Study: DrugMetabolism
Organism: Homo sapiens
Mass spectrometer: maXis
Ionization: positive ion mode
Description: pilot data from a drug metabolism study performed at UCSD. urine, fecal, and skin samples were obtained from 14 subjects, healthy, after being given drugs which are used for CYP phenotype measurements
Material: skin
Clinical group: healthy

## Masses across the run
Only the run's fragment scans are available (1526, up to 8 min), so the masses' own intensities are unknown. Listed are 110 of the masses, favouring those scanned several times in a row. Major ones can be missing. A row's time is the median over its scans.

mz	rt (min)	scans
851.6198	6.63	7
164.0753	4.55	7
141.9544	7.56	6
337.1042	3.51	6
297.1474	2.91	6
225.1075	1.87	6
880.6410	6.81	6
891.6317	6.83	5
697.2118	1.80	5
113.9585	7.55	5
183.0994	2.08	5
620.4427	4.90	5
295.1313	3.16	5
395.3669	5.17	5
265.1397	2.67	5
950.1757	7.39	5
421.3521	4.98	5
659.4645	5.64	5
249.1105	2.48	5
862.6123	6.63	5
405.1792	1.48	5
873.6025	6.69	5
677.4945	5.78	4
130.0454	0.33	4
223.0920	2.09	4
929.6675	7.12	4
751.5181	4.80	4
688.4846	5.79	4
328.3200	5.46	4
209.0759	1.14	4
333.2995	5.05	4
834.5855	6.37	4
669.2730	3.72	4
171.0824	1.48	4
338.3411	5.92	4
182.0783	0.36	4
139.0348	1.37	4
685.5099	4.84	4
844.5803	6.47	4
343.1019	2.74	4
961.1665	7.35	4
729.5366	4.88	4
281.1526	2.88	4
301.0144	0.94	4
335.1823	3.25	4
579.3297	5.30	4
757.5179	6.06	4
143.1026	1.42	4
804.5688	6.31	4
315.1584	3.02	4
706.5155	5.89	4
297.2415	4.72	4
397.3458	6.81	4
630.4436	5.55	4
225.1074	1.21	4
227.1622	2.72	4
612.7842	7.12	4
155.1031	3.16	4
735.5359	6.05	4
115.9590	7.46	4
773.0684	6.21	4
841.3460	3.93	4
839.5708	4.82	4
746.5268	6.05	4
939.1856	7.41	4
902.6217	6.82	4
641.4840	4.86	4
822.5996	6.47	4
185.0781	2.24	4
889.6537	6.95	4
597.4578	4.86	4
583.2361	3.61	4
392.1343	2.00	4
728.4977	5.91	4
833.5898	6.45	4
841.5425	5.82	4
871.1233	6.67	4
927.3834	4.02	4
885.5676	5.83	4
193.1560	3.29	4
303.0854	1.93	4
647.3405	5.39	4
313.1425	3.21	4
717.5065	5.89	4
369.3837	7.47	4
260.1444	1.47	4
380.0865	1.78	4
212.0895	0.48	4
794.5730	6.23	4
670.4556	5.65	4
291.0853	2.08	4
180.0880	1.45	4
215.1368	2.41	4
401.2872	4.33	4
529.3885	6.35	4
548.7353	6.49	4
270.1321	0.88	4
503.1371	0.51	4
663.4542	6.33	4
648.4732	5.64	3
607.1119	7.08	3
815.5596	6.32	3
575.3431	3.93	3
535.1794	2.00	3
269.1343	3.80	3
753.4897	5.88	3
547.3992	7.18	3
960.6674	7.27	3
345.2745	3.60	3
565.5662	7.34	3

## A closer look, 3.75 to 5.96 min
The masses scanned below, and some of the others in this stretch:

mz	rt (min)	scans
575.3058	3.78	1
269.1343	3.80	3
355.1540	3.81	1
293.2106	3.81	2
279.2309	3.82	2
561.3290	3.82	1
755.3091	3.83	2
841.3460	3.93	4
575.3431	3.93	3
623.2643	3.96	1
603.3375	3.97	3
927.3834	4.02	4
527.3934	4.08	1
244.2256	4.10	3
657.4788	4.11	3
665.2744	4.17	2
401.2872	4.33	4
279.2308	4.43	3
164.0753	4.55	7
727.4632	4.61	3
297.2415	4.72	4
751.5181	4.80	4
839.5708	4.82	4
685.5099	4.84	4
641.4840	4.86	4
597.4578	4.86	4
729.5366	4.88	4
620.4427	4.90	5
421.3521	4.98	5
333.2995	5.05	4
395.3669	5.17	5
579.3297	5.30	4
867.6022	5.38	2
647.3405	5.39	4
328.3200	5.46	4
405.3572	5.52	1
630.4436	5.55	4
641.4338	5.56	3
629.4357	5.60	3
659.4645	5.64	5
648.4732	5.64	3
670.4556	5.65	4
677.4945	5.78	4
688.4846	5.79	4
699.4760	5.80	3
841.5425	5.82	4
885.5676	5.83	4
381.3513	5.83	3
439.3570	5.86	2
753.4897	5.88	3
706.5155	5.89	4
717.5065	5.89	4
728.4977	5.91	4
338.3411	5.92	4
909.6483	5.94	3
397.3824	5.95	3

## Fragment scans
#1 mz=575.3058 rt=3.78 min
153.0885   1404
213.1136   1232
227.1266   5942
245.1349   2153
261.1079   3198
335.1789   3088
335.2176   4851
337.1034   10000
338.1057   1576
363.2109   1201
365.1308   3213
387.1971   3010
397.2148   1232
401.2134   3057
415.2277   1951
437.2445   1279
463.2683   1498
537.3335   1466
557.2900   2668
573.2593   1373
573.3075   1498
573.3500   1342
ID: Losses from the precursor: H2O to 557.2900. The ion is C28H47O12+. A better scan would help confirm this. Some main peaks are unassigned, so the spectrum may be mixed.

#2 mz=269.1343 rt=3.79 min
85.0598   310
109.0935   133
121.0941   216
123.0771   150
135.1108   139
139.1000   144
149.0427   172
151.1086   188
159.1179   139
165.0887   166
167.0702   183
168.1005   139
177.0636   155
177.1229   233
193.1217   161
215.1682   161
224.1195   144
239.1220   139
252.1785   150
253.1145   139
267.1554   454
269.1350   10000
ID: Losses from the precursor: CH2O to 239.1220, C6H10O4 to 123.0771. Small ions: 135.1108 C5H15N2O2+. No formula scored well. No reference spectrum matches.

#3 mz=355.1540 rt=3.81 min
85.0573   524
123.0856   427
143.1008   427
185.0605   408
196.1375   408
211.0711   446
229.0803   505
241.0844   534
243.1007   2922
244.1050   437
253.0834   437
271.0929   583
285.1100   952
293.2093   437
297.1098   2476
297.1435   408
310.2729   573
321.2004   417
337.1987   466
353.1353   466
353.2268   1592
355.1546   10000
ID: Peaks explained: 297.1098 C18H17O4+, 243.1007 C15H15O3+. Tentative composition C21H23O5+.

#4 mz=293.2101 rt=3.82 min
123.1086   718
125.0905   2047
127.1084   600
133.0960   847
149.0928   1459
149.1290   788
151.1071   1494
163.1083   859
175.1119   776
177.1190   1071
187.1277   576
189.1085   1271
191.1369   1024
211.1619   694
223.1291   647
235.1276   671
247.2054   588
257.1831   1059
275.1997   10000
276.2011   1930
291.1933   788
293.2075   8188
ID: Losses from the precursor: H2O to 275.1997. The ion is C18H29O3+.

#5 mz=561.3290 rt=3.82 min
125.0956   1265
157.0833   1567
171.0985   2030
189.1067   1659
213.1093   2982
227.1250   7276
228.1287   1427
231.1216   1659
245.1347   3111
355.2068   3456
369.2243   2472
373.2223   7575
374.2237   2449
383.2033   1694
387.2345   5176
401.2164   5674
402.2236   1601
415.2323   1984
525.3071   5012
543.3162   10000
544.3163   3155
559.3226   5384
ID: Losses from the precursor: H2O to 543.3162, 2 H2O to 525.3071. No formula scored well. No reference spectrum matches.

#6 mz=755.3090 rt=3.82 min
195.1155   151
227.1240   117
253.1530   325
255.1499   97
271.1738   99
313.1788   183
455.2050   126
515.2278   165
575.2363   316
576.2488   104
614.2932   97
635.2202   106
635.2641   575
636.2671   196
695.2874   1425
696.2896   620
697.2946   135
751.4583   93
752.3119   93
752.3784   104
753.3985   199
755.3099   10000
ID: Losses from the precursor: C2H4O2 to 695.2874. Assigned product ions: 635.2202 C27H39O17+, 575.2363 C26H39O14+, 253.1530 C16H22NaO+, 227.1240 C10H20NaO4+. Tentative composition C34H52NaO17+. Estimated probability 0.67.

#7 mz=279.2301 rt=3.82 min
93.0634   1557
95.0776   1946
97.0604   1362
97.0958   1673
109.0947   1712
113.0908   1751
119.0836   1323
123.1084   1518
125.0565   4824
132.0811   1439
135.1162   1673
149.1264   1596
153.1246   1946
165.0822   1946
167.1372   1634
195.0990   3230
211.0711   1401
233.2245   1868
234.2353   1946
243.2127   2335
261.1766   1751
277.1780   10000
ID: Losses from the precursor: CH2O2 to 233.2245. The ion is C18H31O2+. A better scan would help confirm this.

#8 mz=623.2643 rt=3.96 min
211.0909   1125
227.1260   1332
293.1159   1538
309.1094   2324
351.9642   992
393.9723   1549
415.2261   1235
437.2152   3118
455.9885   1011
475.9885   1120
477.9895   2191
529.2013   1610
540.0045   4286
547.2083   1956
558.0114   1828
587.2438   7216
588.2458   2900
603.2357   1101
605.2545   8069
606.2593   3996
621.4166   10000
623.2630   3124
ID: Losses from the precursor: H2O to 605.2545, 2 H2O to 587.2438. No formula scored well. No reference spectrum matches.

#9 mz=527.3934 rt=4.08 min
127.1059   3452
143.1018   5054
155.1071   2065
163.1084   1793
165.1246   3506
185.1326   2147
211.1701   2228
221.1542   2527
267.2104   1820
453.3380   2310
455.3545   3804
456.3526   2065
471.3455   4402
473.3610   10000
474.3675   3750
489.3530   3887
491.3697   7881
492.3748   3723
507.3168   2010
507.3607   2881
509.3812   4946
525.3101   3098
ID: Losses from the precursor: H2O to 509.3812, 2 H2O to 491.3697, 3 H2O to 473.3610. Tentative composition C30H55O7+.

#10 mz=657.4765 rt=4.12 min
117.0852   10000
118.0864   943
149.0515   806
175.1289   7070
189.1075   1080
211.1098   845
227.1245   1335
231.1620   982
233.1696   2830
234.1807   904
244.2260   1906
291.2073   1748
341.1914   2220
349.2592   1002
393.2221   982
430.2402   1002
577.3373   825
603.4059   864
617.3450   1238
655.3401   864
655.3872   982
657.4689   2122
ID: Assigned product ions: 349.2592 C18H37O6+, 291.2073 C22H27+, 227.1245 C12H19O4+, 211.1098 C15H15O+. Tentative composition C33H69O12+. Some main peaks are unassigned, so the spectrum may be mixed.

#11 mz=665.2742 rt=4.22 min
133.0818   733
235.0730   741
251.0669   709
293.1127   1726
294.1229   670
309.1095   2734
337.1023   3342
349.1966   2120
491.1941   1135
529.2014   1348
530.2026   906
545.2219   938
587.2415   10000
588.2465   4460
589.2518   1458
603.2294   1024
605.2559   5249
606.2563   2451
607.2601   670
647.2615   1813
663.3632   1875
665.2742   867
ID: Losses from the precursor: H2O to 647.2615, C2H4O2 to 605.2559. Candidate ion formulas, none certain: C28H45N2O16+, score 0.30. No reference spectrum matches.

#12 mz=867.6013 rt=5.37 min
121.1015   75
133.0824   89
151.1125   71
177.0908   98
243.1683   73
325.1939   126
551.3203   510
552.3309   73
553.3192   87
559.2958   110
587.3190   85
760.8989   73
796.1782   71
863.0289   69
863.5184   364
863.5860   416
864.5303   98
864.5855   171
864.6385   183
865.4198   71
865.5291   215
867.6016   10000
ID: Small ions: 151.1125 C10H15O+, 121.1015 C9H13+. No formula scored well. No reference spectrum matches.

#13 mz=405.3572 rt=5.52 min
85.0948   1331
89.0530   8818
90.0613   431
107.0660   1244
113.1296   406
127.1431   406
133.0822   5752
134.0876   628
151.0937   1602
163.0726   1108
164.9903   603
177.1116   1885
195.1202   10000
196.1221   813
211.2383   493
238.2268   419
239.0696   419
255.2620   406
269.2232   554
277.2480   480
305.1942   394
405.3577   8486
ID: Likely formula C23H48O5 ([M+H]+, ion C23H49O5+).

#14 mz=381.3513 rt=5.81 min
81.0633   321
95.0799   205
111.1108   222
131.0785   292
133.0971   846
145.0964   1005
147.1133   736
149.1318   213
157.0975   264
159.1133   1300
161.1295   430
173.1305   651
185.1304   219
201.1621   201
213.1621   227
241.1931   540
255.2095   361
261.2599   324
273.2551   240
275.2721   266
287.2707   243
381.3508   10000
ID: Assigned ions: 287.2707 C21H35+, 275.2721 C20H35+, 273.2551 C20H33+, 255.2095 C19H27+, 241.1931 C18H25+, 173.1305 C13H17+. The ion is C28H45+.

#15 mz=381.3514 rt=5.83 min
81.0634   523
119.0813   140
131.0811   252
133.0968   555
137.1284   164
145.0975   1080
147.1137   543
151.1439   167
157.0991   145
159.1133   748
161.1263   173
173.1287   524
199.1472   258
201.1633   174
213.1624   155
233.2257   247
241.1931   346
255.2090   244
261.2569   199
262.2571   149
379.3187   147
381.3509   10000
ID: The ion is C28H45+.

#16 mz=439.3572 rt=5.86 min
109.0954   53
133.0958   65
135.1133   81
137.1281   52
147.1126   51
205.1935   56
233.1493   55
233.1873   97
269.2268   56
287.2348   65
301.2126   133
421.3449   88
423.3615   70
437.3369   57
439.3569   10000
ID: Losses from the precursor: H2O to 421.3449. Fragments: 421.3449 C30H45O+, 301.2126 C20H29O2+, 233.1873 C16H25O+. Tentative composition C30H47O2+. Estimated probability 0.85.
Candidates, with the chance of each:
  0.13 Argentatine B, CC1CCC(C(C)(C)O)OC2CC3(C)C4CCC5C(C)(C)C(=O)CCC56CC46CCC3(C)C12 as [M+H-H2O]+
  0.04 Soyasapogenol E, CC1(C)CC(=O)C2(C)CCC3(C)C(=CCC4C5(C)CCC(O)C(C)(CO)C5CCC43C)C2C1 as [M+H-H2O]+
  0.03 CC1(C=O)CCC2(C)CCC3(C)C(=CCC4C5(C)C(=O)CCC(C)(C)C5CCC43C)C2C1 as [M+H]+
  0.80 something else

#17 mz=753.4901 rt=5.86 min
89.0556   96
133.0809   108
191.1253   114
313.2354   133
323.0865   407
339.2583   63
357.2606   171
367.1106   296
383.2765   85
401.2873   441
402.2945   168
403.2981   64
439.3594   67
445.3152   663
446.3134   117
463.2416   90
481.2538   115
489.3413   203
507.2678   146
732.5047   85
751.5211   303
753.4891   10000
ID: Candidate ion formulas, none certain: C45H69O9+, score 0.12. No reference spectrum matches.

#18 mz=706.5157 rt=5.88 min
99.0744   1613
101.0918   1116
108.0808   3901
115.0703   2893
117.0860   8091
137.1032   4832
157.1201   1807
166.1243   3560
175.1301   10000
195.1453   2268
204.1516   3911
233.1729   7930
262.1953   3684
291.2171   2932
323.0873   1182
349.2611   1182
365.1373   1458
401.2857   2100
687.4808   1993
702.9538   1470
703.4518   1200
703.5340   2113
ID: Tentative composition C41H73NO6P+. Another ion of the same compound would help confirm this. Some main peaks are unassigned, so the spectrum may be mixed.

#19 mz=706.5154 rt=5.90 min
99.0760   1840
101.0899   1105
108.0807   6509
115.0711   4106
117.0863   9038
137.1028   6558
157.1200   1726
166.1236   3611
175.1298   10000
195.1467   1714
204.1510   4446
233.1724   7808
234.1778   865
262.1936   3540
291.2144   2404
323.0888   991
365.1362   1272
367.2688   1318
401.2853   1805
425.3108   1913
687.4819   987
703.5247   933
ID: Tentative composition C41H73NO6P+. Another ion of the same compound would help confirm this.

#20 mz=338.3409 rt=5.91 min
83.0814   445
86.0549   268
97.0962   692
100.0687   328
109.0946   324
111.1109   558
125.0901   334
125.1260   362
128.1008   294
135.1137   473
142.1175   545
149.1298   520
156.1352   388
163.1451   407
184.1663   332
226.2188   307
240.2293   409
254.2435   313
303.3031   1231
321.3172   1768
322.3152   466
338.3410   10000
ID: Losses from the precursor: H2O + NH3 to 303.3031. Likely the lipid FA 22:1 amide (C22H43NO, [M+H]+).

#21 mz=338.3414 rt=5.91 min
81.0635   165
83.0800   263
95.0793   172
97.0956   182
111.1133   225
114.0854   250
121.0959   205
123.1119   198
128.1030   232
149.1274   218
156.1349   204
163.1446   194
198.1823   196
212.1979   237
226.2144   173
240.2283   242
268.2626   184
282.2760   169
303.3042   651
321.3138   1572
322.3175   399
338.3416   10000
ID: Losses from the precursor: NH3 to 321.3138, H2O + NH3 to 303.3042, C4H8 to 282.2760. The ion is C22H44NO+. A better scan would help confirm this.

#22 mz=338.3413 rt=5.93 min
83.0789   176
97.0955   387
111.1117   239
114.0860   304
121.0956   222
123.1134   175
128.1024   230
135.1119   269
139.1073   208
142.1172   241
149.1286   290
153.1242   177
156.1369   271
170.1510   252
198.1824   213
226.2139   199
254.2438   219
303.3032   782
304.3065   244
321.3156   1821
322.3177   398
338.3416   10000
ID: Losses from the precursor: NH3 to 321.3156, H2O + NH3 to 303.3032. The ion is C22H44NO+. A better scan would help confirm this.

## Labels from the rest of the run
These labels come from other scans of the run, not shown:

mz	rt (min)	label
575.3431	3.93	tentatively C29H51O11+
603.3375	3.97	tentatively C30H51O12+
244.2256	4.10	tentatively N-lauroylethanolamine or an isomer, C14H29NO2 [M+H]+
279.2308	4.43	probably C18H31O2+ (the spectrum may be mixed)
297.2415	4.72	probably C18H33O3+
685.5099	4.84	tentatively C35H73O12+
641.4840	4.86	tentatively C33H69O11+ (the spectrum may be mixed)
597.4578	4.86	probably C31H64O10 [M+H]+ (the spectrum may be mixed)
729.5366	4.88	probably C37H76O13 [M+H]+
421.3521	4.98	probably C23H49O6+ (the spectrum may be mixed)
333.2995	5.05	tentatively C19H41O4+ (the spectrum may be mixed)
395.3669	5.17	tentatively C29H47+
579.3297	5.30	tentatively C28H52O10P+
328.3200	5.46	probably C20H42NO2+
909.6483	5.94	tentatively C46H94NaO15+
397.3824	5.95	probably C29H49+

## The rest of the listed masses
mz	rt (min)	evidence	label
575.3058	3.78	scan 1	probably C28H47O12+ (the spectrum may be mixed)
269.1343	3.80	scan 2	not assigned
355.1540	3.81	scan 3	tentatively C21H23O5+
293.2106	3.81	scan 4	probably C18H29O3+
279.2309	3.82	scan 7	probably C18H31O2+
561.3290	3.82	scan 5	not assigned
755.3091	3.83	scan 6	tentatively C34H52NaO17+
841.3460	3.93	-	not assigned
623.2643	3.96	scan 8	not assigned
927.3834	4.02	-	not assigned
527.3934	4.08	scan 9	tentatively C30H55O7+
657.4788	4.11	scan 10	tentatively C33H69O12+ (the spectrum may be mixed)
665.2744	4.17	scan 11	not assigned
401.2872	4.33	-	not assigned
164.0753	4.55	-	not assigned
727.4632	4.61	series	probably an ethoxylated polymer, one of a series 44.026 Da apart in neutral mass
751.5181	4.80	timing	probably [M+Na]+ of the molecule that gives 729.5366 (C37H76O13)
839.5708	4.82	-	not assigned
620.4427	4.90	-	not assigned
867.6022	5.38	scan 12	not assigned
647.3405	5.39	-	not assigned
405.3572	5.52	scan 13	probably C23H48O5 [M+H]+
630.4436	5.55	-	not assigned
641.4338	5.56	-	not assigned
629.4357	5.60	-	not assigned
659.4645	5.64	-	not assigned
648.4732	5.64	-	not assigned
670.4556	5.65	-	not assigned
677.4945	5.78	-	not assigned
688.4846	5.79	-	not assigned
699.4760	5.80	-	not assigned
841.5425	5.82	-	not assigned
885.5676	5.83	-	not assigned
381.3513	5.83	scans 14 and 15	probably C28H45+
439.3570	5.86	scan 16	tentatively C30H47O2+
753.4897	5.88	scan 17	not assigned
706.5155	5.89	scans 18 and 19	tentatively C41H73NO6P+ (the spectrum may be mixed)
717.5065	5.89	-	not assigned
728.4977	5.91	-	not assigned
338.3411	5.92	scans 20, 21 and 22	likely FA 22:1 amide, C22H43NO [M+H]+, usually a lab contaminant

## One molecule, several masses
- At 4.88 min, 2 masses probably come from one molecule, C37H76O13: 729.5366 [M+H]+ and 751.5181 [M+Na]+.